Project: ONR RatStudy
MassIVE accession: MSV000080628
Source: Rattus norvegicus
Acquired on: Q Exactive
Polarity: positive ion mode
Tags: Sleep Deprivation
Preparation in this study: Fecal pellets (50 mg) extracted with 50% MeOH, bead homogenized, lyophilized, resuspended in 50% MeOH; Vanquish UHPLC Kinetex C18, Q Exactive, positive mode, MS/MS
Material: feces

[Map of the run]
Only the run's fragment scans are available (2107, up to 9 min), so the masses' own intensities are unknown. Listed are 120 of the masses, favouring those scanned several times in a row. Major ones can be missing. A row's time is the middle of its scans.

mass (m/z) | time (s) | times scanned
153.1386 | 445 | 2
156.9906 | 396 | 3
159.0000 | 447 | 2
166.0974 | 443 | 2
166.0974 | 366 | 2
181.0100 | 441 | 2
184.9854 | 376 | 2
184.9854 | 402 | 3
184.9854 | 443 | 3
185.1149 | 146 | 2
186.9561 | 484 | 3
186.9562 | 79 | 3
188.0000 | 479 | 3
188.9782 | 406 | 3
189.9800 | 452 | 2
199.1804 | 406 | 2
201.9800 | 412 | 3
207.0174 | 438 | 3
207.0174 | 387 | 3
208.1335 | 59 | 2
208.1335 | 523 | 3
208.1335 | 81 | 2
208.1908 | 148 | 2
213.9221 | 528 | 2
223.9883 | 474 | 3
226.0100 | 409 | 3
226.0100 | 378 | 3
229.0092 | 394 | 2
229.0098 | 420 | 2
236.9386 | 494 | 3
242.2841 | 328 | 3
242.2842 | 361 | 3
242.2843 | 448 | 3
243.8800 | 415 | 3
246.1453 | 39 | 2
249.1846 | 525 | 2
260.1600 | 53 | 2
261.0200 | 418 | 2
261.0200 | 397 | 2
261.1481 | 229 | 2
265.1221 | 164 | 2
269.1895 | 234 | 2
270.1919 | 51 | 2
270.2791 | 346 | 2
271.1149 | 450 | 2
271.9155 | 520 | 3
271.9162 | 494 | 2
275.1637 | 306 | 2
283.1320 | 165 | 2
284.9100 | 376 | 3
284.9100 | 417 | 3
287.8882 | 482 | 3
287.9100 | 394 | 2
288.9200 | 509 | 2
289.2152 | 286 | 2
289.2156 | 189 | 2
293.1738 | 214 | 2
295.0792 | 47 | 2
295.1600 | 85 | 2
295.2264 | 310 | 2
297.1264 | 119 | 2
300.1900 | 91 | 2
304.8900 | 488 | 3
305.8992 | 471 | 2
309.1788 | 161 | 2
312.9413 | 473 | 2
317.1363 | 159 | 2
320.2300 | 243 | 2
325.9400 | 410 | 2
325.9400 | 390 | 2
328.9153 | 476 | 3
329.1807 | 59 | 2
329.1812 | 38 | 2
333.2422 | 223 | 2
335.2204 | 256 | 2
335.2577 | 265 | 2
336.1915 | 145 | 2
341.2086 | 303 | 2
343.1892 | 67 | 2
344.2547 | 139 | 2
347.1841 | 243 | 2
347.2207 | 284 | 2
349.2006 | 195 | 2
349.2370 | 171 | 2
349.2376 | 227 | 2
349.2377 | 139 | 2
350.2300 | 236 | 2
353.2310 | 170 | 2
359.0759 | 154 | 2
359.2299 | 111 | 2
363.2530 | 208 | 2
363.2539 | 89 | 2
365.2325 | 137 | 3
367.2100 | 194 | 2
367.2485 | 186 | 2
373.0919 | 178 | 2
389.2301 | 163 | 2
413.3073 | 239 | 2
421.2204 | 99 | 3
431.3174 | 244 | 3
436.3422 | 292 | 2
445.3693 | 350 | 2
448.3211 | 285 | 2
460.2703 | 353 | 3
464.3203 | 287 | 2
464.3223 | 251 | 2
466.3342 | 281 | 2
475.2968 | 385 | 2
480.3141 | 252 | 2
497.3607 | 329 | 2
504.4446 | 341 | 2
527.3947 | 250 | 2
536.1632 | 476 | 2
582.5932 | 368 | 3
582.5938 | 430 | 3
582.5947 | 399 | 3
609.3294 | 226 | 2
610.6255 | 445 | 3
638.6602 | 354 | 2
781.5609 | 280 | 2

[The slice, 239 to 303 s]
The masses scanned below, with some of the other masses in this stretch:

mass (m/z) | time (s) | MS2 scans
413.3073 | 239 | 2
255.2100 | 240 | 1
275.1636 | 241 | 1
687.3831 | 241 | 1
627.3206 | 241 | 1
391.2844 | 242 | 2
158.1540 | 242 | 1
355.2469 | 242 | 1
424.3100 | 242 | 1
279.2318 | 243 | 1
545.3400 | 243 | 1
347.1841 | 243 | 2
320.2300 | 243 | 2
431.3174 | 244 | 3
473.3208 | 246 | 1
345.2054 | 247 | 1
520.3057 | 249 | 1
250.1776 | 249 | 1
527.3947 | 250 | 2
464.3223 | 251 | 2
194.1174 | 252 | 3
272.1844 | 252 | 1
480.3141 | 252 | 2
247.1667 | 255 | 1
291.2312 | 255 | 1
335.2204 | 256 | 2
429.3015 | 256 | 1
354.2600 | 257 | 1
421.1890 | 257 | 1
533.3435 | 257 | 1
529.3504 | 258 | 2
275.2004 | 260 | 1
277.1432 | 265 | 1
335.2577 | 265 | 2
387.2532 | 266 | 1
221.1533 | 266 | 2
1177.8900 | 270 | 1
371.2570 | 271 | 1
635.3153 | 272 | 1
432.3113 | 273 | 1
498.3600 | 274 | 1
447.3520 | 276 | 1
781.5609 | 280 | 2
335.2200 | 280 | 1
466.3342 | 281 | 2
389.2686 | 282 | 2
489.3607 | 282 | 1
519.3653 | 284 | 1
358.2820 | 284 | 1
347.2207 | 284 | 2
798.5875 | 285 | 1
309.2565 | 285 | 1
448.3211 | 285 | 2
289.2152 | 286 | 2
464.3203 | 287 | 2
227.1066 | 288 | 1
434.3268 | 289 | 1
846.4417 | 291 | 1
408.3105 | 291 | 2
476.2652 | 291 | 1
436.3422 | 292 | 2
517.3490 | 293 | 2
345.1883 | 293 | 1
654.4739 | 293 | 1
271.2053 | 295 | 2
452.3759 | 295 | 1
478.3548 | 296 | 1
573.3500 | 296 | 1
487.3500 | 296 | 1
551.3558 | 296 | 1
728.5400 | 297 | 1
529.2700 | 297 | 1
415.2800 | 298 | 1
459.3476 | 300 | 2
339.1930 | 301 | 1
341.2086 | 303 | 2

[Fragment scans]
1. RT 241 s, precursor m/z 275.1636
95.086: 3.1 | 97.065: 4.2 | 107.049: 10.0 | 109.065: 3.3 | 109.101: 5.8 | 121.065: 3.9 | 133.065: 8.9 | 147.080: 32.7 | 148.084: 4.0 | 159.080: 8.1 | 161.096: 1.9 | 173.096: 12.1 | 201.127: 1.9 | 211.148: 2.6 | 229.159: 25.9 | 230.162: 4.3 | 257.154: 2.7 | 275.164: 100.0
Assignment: [M+H]+ of C17H22O3; best candidate, uncertain: Podocarpic acid, CC1(C(=O)O)CCCC2(C)c3cc(O)ccc3CCC12.
Possible structures for C17H22O3 [M+H]+ (probability): Podocarpic acid, CC1(C(=O)O)CCCC2(C)c3cc(O)ccc3CCC12 (0.62); 13-Hydroxy-8,11,13-podocarpatrien-18-oic acid, CC1(C(=O)O)CCCC2(C)c3ccc(O)cc3CCC12 (0.09); CC12CCC(=O)C=C1CCC1C2=CCCC1(C)C(=O)O (0.07); something else (0.22)
Peaks: 275.164 C17H23O3+ precursor; 257.154 C17H21O2+; 229.159 C16H21O+; 211.148 C16H19+; 201.127 C14H17O+; 173.096 C12H13O+; 161.096 C11H13O+; 159.080 C11H11O+; 147.080 C10H11O+; 133.065 C9H9O+; 121.065 C8H9O+; 109.101 C8H13+; 109.065 C7H9O+; 107.049 C7H7O+; 97.065 C6H9O+; 95.086 C7H11+

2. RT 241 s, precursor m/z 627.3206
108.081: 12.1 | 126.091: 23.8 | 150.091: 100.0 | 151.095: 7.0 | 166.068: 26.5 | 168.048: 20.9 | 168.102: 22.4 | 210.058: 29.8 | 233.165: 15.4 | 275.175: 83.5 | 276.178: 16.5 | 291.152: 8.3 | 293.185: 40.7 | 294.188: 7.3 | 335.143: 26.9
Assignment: Tentative composition C33H47N4O6S+.
Peaks: 293.185 C16H25N2O3+; 291.152 C16H23N2OS+; 275.175 C16H23N2O2+; 233.165 C14H21N2O+; 210.058 C10H12NO2S+; 168.102 C9H14NO2+; 168.048 C8H10NOS+; 166.068 C9H12NS+; 150.091 C9H12NO+; 126.091 C7H12NO+; 108.081 C7H10N+

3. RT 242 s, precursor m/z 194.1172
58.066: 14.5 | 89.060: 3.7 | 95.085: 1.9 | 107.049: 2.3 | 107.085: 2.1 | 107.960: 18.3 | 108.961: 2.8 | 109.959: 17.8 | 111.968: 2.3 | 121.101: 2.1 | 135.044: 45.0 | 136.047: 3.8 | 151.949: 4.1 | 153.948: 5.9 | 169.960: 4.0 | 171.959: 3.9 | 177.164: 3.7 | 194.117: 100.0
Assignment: Ion C11H16NO2+, likely [M+H]+ of C11H15NO2; structure open. Class: Benzene and substituted derivatives.
Peaks: 194.117 C11H16NO2+ precursor; 135.044 C8H7O2+; 121.101 C9H13+; 107.085 C8H11+; 107.049 C7H7O+; 95.085 C7H11+; 58.066 C3H8N+

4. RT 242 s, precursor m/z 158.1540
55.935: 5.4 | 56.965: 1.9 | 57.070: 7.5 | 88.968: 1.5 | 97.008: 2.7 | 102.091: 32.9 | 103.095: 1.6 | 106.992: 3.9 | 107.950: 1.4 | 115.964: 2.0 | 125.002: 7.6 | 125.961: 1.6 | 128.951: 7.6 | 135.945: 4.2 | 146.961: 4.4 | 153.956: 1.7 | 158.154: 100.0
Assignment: Ion C9H20NO+, likely [M+H]+ of C9H19NO; structure open.
Possible structures for C9H19NO [M+H]+ (probability): 3-methyl-N-(2-methylpropyl)butanamide, CC(C)CNC(=O)CC(C)C (0.06); N-(2-methylpropyl)pentanamide, CCCCC(=O)NCC(C)C (0.06); N,N-dibutylformamide, CCCCN(C=O)CCCC (0.05); something else (0.83)
Peaks: 158.154 C9H20NO+ precursor; 102.091 C5H12NO+; 57.070 C4H9+

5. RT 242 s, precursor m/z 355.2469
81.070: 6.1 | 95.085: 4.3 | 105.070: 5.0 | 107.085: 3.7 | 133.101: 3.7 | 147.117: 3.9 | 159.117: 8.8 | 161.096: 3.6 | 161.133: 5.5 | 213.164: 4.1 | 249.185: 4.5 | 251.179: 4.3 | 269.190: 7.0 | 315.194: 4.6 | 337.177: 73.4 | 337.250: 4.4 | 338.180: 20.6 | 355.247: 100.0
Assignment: Ion formula C20H35O5+; adduct and structure open. This scan alone may not settle the call.

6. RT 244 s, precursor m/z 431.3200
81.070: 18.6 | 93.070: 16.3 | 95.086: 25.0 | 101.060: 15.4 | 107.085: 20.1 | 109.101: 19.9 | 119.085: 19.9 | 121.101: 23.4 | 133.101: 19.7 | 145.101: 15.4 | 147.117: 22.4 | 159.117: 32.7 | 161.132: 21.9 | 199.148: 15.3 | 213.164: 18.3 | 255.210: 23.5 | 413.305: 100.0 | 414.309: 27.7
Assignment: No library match. No confident formula. By mass alone: 161.132 C12H17+, 159.117 C12H15+, 147.117 C11H15+, 145.101 C11H13+, 133.101 C10H13+, 121.101 C9H13+, 119.085 C9H11+, 109.101 C8H13+, 107.085 C8H11+, 95.086 C7H11+, 93.070 C7H9+, 81.070 C6H9+.

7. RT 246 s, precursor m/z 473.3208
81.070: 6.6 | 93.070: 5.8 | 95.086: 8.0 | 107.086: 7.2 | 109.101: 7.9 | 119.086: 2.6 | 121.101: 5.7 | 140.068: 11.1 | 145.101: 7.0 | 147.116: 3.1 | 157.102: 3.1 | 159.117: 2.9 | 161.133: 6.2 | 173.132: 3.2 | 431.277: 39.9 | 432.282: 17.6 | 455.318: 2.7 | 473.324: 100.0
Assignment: Ion C27H46NaO5+, likely [M+Na]+ of C27H46O5; structure open.
Possible structures for C27H46O5 [M+Na]+ (probability): CC(C)OC(=O)CCC(C)C1CCC2C3C(O)C(O)C4CC(O)CCC4(C)C3CCC12C (0.14); CCCOC(=O)CCC(C)C1CCC2C3C(O)CC4CC(O)CCC4(C)C3CC(O)C12C (0.03); something else (0.83)
Peaks: 473.324 C27H46NaO5+ precursor; 431.277 C24H40NaO5+; 173.132 C13H17+; 161.133 C12H17+; 159.117 C12H15+; 157.102 C12H13+; 147.116 C11H15+; 145.101 C11H13+; 121.101 C9H13+; 119.086 C9H11+; 109.101 C8H13+; 107.086 C8H11+; 95.086 C7H11+; 93.070 C7H9+; 81.070 C6H9+

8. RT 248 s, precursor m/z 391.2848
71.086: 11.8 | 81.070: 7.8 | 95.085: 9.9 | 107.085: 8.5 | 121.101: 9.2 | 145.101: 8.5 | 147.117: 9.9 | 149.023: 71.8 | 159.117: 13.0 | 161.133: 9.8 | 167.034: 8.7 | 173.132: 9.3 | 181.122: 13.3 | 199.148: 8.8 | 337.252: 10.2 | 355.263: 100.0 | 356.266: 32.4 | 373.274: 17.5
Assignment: Ion C24H39O4+, likely [M+H-H2O]+ of C24H40O5; structure open. Class: Steroids and steroid derivatives.
Possible structures (probability): 3alpha,12beta-Dihydroxy-5beta-chol-9(11)-en-24-oic Acid, CC(CCC(=O)O)C1CCC2C3CCC4CC(O)CCC4(C)C3=CC(O)C12C as [M+H]+ (0.14); 3beta-Hydroxy-11-oxo-5beta-cholan-24-oic Acid, CC(CCC(=O)O)C1CCC2C3CCC4CC(O)CCC4(C)C3C(=O)CC12C as [M+H]+ (0.04); CC(CCC(=O)O)C1CCC2C3C(O)CC4CC(O)CCC4(C)C3C(O)CC12C as [M+H-H2O]+ (0.04); cholic acid, CC(CCC(=O)O)C1CCC2C3C(O)CC4CC(O)CCC4(C)C3CC(O)C12C as [M+H-H2O]+ (0.03); something else (0.75)
Peaks: 373.274 C24H37O3+; 355.263 C24H35O2+; 337.252 C24H33O+; 199.148 C15H19+; 181.122 C11H17O2+; 173.132 C13H17+; 167.034 C8H7O4+; 161.133 C12H17+; 159.117 C12H15+; 149.023 C8H5O3+; 147.117 C11H15+; 145.101 C11H13+; 121.101 C9H13+; 107.085 C8H11+; 95.085 C7H11+; 81.070 C6H9+; 71.086 C5H11+

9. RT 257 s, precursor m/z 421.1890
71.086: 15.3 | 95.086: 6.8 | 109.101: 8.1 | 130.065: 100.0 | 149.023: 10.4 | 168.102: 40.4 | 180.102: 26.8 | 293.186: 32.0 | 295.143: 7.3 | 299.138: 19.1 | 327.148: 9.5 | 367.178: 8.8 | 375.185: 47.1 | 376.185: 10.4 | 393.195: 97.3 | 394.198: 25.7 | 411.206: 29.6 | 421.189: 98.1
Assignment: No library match. Formula candidates: C22H30ClN2O4+, score 0.13. Losses from the precursor: CO to 393.195, CH2O2 to 375.185. By mass alone: 130.065 C9H8N+, 109.101 C8H13+, 95.086 C7H11+, 71.086 C5H11+. Commonly read as 130.065 (indole methylene), though other structures fit.

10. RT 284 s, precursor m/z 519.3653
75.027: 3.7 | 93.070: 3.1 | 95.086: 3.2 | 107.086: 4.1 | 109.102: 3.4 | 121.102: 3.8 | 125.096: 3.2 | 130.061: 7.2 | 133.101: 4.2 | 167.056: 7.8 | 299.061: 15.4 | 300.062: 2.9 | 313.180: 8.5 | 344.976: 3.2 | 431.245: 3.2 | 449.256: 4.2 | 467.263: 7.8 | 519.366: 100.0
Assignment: Tentative composition C31H51O6+. This scan alone may not settle the call.

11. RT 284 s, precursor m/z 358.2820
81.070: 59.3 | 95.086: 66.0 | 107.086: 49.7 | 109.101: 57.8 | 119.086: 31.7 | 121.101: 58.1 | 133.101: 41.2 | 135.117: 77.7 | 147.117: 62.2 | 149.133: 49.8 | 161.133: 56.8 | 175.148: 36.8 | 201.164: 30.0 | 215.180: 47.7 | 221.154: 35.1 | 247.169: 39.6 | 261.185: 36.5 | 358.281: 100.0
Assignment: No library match. No confident formula. By mass alone: 161.133 C12H17+, 149.133 C11H17+, 147.117 C11H15+, 135.117 C10H15+, 133.101 C10H13+, 121.101 C9H13+, 119.086 C9H11+, 109.101 C8H13+, 107.086 C8H11+, 95.086 C7H11+, 81.070 C6H9+.

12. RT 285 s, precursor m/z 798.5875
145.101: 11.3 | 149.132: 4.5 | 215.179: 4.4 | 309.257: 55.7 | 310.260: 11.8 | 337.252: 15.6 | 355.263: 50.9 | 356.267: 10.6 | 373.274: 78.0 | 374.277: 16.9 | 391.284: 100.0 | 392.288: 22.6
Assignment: [2M+NH4]+ of C24H38O4; probably 12-Ketolithocholic acid, CC(CCC(=O)O)C1CCC2C3CCC4CC(O)CCC4(C)C3CC(=O)C12C or a near isomer. Class: Steroids and steroid derivatives. Another ion of the same compound would help confirm this.
Peaks: 391.284 C24H39O4+; 373.274 C24H37O3+; 355.263 C24H35O2+; 337.252 C24H33O+; 309.257 C23H33+; 215.179 C16H23+; 149.132 C11H17+; 145.101 C11H13+

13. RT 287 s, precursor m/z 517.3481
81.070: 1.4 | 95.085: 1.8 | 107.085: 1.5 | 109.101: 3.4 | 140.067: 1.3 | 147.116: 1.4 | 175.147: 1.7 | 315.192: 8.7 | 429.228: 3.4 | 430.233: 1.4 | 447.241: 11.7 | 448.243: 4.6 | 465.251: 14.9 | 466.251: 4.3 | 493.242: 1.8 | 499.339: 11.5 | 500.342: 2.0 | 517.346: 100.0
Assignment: Tentative composition C29H50NaO6+.

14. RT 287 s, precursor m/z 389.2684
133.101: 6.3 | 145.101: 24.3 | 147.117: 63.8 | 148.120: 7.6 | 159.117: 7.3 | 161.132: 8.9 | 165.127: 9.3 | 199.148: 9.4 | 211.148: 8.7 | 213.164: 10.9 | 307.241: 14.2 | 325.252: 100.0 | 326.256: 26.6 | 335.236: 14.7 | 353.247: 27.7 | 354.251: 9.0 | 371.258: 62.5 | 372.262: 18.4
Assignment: Ion formula C24H37O4+; adduct and structure open. Class: Steroids and steroid derivatives.
Peaks: 371.258 C24H35O3+; 353.247 C24H33O2+; 335.236 C24H31O+; 325.252 C23H33O+; 307.241 C23H31+; 213.164 C16H21+; 211.148 C16H19+; 199.148 C15H19+; 165.127 C11H17O+; 161.132 C12H17+; 159.117 C12H15+; 147.117 C11H15+; 145.101 C11H13+; 133.101 C10H13+

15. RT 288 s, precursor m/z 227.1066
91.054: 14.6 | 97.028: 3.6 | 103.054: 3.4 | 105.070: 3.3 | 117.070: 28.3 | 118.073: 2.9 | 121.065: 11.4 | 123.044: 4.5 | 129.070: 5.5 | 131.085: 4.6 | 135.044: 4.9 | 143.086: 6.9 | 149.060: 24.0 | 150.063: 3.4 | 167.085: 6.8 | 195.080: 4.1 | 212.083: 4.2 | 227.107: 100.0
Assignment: [M+H]+ of C15H14O2; best candidate, uncertain: Pinosylvin methyl ether, COc1cc(O)cc(C=Cc2ccccc2)c1. Class: Stilbenes.
Possible structures for C15H14O2 [M+H]+ (probability): Pinosylvin methyl ether, COc1cc(O)cc(C=Cc2ccccc2)c1 (0.65); C=C1C(OC)=CC(=O)C1C=Cc1ccccc1 (0.04); 5-methoxy-2-[(E)-2-phenylethenyl]phenol, COc1ccc(C=Cc2ccccc2)c(O)c1 (0.03); something else (0.28)
Peaks: 227.107 C15H15O2+ precursor; 212.083 C14H12O2+•; 195.080 C14H11O+; 167.085 C13H11+; 149.060 C9H9O2+; 143.086 C11H11+; 135.044 C8H7O2+; 131.085 C10H11+; 129.070 C10H9+; 123.044 C7H7O2+; 121.065 C8H9O+; 117.070 C9H9+; 105.070 C8H9+; 103.054 C8H7+; 97.028 C5H5O2+; 91.054 C7H7+

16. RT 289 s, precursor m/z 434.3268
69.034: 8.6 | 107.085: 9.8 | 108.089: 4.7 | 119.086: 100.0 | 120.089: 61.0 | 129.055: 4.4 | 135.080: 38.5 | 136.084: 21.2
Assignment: Ion formula C26H44NO4+; adduct and structure open. This scan alone may not settle the call.
Peaks: 135.080 C9H11O+; 129.055 C6H9O3+; 119.086 C9H11+; 107.085 C8H11+; 69.034 C4H5O+

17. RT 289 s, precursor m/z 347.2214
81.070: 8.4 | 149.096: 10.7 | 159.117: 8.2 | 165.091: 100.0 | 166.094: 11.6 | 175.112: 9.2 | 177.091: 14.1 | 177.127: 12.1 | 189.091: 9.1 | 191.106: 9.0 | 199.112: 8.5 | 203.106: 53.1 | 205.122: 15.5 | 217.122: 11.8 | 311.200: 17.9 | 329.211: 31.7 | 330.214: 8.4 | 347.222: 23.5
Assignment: Ion C21H31O4+, likely [M+H]+ of C21H30O4; structure open.
Possible structures for C21H30O4 [M+H]+ (probability): Cc1c(C)c2c(c(C)c1O)C=CC(C)(CCCC(C)CCC(=O)O)O2 (in silico) (0.13); something else (0.87)
Peaks: 347.222 C21H31O4+ precursor; 329.211 C21H29O3+; 311.200 C21H27O2+; 217.122 C14H17O2+; 205.122 C13H17O2+; 203.106 C13H15O2+; 199.112 C14H15O+; 191.106 C12H15O2+; 189.091 C12H13O2+; 177.127 C12H17O+; 177.091 C11H13O2+; 175.112 C12H15O+; 165.091 C10H13O2+; 159.117 C12H15+; 149.096 C10H13O+; 81.070 C6H9+

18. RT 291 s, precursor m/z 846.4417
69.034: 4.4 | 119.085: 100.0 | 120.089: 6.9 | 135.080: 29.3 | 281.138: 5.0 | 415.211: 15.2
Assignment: Tentative composition C48H64NO12+. Another ion of the same compound would help confirm this.
Peaks: 415.211 C24H31O6+; 281.138 C15H21O5+; 135.080 C9H11O+; 119.085 C9H11+; 69.034 C4H5O+

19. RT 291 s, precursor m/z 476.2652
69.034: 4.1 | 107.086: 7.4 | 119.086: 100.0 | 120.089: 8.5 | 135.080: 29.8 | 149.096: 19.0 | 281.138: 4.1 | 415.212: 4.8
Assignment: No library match. No confident formula. By mass alone: 119.086 C9H11+, 107.086 C8H11+.

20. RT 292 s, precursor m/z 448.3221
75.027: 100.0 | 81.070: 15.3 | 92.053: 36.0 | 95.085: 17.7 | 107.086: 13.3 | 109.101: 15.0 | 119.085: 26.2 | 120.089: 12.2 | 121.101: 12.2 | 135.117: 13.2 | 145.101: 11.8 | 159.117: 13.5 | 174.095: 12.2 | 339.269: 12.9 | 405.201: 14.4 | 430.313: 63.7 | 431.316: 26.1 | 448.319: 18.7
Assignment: Level 4: C27H46NO2S+.
Peaks: 448.319 C27H46NO2S+ precursor; 430.313 C27H44NOS+; 339.269 C24H35O+; 174.095 C8H16NOS+; 159.117 C12H15+; 145.101 C11H13+; 135.117 C10H15+; 121.101 C9H13+; 119.085 C9H11+; 109.101 C8H13+; 107.086 C8H11+; 95.085 C7H11+; 92.053 C3H10NS+; 81.070 C6H9+; 75.027 C3H7S+

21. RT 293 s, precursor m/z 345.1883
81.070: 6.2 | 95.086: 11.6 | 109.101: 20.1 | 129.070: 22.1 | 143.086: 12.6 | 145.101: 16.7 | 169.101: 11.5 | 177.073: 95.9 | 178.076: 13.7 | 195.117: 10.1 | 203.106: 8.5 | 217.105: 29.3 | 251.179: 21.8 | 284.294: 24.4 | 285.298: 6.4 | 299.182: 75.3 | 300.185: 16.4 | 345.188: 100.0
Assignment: Ion C21H29O2S+, likely [M+H]+ of C21H28O2S; structure open.
Peaks: 345.188 C21H29O2S+ precursor; 299.182 C20H27S+; 251.179 C19H23+; 217.105 C14H17S+; 203.106 C13H15O2+; 195.117 C15H15+; 177.073 C11H13S+; 169.101 C13H13+; 145.101 C11H13+; 143.086 C11H11+; 129.070 C10H9+; 109.101 C8H13+; 95.086 C7H11+; 81.070 C6H9+

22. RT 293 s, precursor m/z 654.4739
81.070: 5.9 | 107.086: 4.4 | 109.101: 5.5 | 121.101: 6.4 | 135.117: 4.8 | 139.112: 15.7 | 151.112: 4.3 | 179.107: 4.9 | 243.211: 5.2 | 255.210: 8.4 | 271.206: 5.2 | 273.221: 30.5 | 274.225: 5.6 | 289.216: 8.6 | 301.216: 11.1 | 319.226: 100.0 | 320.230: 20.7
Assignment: Tentative composition C40H64NO6+.
Peaks: 319.226 C20H31O3+; 301.216 C20H29O2+; 289.216 C19H29O2+; 273.221 C19H29O+; 271.206 C19H27O+; 255.210 C19H27+; 243.211 C18H27+; 179.107 C11H15O2+; 151.112 C10H15O+; 139.112 C9H15O+; 135.117 C10H15+; 121.101 C9H13+; 109.101 C8H13+; 107.086 C8H11+; 81.070 C6H9+

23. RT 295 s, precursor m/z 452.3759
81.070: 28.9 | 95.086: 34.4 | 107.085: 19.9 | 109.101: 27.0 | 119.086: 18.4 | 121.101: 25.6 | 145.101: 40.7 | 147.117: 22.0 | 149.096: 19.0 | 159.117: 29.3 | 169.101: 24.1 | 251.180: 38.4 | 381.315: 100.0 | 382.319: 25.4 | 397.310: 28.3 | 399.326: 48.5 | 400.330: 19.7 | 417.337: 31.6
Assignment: Ion C27H50NO4+, likely [M+NH4]+ of C27H46O4; structure open. Class: Steroids and steroid derivatives.
Possible structures for C27H46O4 [M+NH4]+ (probability): 3alpha,7alpha,12alpha-trihydroxy-5beta-cholestan-26-al, CC(C=O)CCCC(C)C1CCC2C3C(O)CC4CC(O)CCC4(C)C3CC(O)C12C (0.12); 5-Cholestene-3beta,7alpha,12alpha,25-tetrol, CC(CCCC(C)(C)O)C1CCC2C3C(O)C=C4CC(O)CCC4(C)C3CC(O)C12C (0.04); CC(CCC(O)C(C)(C)O)C1CCC2C3C(O)CC4CC(=O)CCC4(C)C3CCC12C (0.03); something else (0.81)
Peaks: 417.337 C27H45O3+; 399.326 C27H43O2+; 381.315 C27H41O+; 169.101 C13H13+; 159.117 C12H15+; 149.096 C10H13O+; 147.117 C11H15+; 145.101 C11H13+; 121.101 C9H13+; 119.086 C9H11+; 109.101 C8H13+; 107.085 C8H11+; 95.086 C7H11+; 81.070 C6H9+

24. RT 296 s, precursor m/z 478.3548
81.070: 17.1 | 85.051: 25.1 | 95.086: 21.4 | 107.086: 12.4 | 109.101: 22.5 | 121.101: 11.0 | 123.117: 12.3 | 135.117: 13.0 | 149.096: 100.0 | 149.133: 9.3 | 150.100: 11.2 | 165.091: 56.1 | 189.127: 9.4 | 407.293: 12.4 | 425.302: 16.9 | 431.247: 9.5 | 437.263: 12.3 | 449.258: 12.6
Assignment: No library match. Formula candidates: C28H48NO5+, score 0.14. By mass alone: 149.133 C11H17+, 135.117 C10H15+, 123.117 C9H15+, 121.101 C9H13+, 109.101 C8H13+, 107.086 C8H11+, 95.086 C7H11+, 81.070 C6H9+.

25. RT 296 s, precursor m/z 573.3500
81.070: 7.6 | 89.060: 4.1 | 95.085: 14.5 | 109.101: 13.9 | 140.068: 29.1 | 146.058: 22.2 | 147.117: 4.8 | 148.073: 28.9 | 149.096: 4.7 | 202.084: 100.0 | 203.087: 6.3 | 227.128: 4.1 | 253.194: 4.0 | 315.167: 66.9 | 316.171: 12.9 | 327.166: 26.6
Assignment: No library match. No confident formula. By mass alone: 109.101 C8H13+, 95.085 C7H11+, 81.070 C6H9+.

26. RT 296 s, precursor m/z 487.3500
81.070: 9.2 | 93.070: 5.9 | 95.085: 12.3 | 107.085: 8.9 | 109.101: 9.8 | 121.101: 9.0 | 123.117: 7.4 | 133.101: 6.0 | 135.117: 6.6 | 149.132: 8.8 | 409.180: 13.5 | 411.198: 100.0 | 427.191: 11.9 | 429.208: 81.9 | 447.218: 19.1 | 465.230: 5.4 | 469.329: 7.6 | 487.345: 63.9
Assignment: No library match. No confident formula. By mass alone: 149.132 C11H17+, 135.117 C10H15+, 133.101 C10H13+, 123.117 C9H15+, 121.101 C9H13+, 109.101 C8H13+, 107.085 C8H11+, 95.085 C7H11+, 93.070 C7H9+, 81.070 C6H9+.

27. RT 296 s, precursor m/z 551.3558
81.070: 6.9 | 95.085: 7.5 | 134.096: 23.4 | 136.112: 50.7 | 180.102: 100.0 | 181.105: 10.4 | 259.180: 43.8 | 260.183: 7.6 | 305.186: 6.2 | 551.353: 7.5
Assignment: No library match. No confident formula. By mass alone: 136.112 C9H14N+, 134.096 C9H12N+, 95.085 C7H11+, 81.070 C6H9+.

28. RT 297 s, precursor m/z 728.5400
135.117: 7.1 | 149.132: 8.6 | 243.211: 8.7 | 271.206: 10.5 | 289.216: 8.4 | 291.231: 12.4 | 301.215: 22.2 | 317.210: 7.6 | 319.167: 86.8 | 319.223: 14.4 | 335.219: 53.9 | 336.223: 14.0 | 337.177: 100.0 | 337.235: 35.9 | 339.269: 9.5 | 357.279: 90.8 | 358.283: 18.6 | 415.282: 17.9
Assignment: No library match. No confident formula. By mass alone: 149.132 C11H17+, 135.117 C10H15+.

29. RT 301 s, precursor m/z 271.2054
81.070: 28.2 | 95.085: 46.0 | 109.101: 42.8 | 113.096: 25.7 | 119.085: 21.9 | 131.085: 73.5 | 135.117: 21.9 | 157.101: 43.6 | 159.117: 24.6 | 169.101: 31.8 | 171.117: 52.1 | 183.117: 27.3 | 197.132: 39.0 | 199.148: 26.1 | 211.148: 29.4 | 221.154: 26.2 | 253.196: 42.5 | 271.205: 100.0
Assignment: Ion formula C19H27O+; adduct and structure open. Class: Prenol lipids.
Peaks: 271.205 C19H27O+ precursor; 253.196 C19H25+; 211.148 C16H19+; 199.148 C15H19+; 197.132 C15H17+; 183.117 C14H15+; 171.117 C13H15+; 169.101 C13H13+; 159.117 C12H15+; 157.101 C12H13+; 135.117 C10H15+; 131.085 C10H11+; 119.085 C9H11+; 113.096 C7H13O+; 109.101 C8H13+; 95.085 C7H11+; 81.070 C6H9+

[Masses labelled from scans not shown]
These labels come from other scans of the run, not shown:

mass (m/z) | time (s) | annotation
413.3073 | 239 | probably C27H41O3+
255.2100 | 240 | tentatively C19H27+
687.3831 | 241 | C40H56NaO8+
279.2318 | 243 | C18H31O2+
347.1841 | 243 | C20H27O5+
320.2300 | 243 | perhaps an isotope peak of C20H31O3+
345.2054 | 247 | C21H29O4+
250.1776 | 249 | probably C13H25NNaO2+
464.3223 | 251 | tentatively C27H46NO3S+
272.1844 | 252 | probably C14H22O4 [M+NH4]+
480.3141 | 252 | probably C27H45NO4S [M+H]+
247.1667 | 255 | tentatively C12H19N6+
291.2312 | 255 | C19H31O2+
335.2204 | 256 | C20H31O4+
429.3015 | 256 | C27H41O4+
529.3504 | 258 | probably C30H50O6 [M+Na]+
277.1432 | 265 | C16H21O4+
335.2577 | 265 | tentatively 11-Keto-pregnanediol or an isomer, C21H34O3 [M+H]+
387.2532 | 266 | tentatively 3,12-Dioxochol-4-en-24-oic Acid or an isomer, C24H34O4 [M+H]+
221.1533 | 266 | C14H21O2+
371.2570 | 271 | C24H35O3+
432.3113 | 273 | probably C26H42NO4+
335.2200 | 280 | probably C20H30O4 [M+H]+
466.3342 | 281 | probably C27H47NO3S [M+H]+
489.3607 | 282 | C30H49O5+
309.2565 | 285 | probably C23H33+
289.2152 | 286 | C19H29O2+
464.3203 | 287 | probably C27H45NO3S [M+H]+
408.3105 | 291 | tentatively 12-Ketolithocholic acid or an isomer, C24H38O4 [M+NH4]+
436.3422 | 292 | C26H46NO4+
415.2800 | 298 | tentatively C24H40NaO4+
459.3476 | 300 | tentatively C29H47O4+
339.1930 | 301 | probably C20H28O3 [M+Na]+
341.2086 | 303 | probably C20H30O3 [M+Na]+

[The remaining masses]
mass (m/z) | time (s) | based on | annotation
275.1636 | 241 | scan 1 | tentatively Podocarpic acid, C17H22O3 [M+H]+
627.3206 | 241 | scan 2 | tentatively C33H47N4O6S+
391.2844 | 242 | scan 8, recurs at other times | probably C24H40O5 [M+H-H2O]+ (perhaps background, or a peak's tail)
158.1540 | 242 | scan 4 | probably C9H19NO [M+H]+
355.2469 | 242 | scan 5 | probably C20H35O5+
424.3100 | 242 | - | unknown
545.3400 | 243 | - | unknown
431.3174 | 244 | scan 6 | unknown
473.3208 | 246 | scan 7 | probably C27H46O5 [M+Na]+
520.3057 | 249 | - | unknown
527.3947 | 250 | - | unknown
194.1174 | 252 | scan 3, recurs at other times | probably C11H15NO2 [M+H]+ (perhaps background, or a peak's tail)
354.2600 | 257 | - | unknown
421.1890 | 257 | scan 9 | unknown
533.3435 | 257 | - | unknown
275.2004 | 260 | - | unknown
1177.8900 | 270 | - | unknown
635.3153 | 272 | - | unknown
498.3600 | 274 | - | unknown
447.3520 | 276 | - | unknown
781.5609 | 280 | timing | probably [2M+H]+ of the molecule that gives 798.5875 (likely 12-Ketolithocholic acid or an isomer)
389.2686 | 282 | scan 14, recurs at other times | C24H37O4+ (perhaps background, or a peak's tail)
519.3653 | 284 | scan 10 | tentatively C31H51O6+
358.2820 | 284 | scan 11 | unknown
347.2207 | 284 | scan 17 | probably C21H30O4 [M+H]+
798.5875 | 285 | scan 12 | likely 12-Ketolithocholic acid or an isomer, C24H38O4 [2M+NH4]+
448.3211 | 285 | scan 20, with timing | probably [M+H-H2O]+ of the molecule that gives 466.3342 (C27H47NO3S)
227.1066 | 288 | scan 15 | tentatively Pinosylvin methyl ether, C15H14O2 [M+H]+
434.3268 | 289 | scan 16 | probably C26H44NO4+
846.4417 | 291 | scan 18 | tentatively C48H64NO12+
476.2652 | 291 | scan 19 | unknown
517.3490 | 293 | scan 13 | tentatively C29H50NaO6+
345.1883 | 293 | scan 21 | probably C21H28O2S [M+H]+
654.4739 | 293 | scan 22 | tentatively C40H64NO6+
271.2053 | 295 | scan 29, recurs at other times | C19H27O+ (perhaps background, or a peak's tail)
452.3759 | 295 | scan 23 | probably C27H46O4 [M+NH4]+
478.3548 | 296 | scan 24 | unknown
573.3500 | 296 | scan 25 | unknown
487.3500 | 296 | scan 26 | unknown
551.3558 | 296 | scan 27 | unknown
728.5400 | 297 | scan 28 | unknown
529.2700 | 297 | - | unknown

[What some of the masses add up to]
- At 281 s, 2 masses probably come from one molecule, C27H47NO3S: 466.3342 [M+H]+ and 448.3211 [M+H-H2O]+.
- At 285 s, 2 masses probably come from one molecule, likely 12-Ketolithocholic acid or an isomer (C24H38O4): 798.5875 [2M+NH4]+ and 781.5609 [2M+H]+.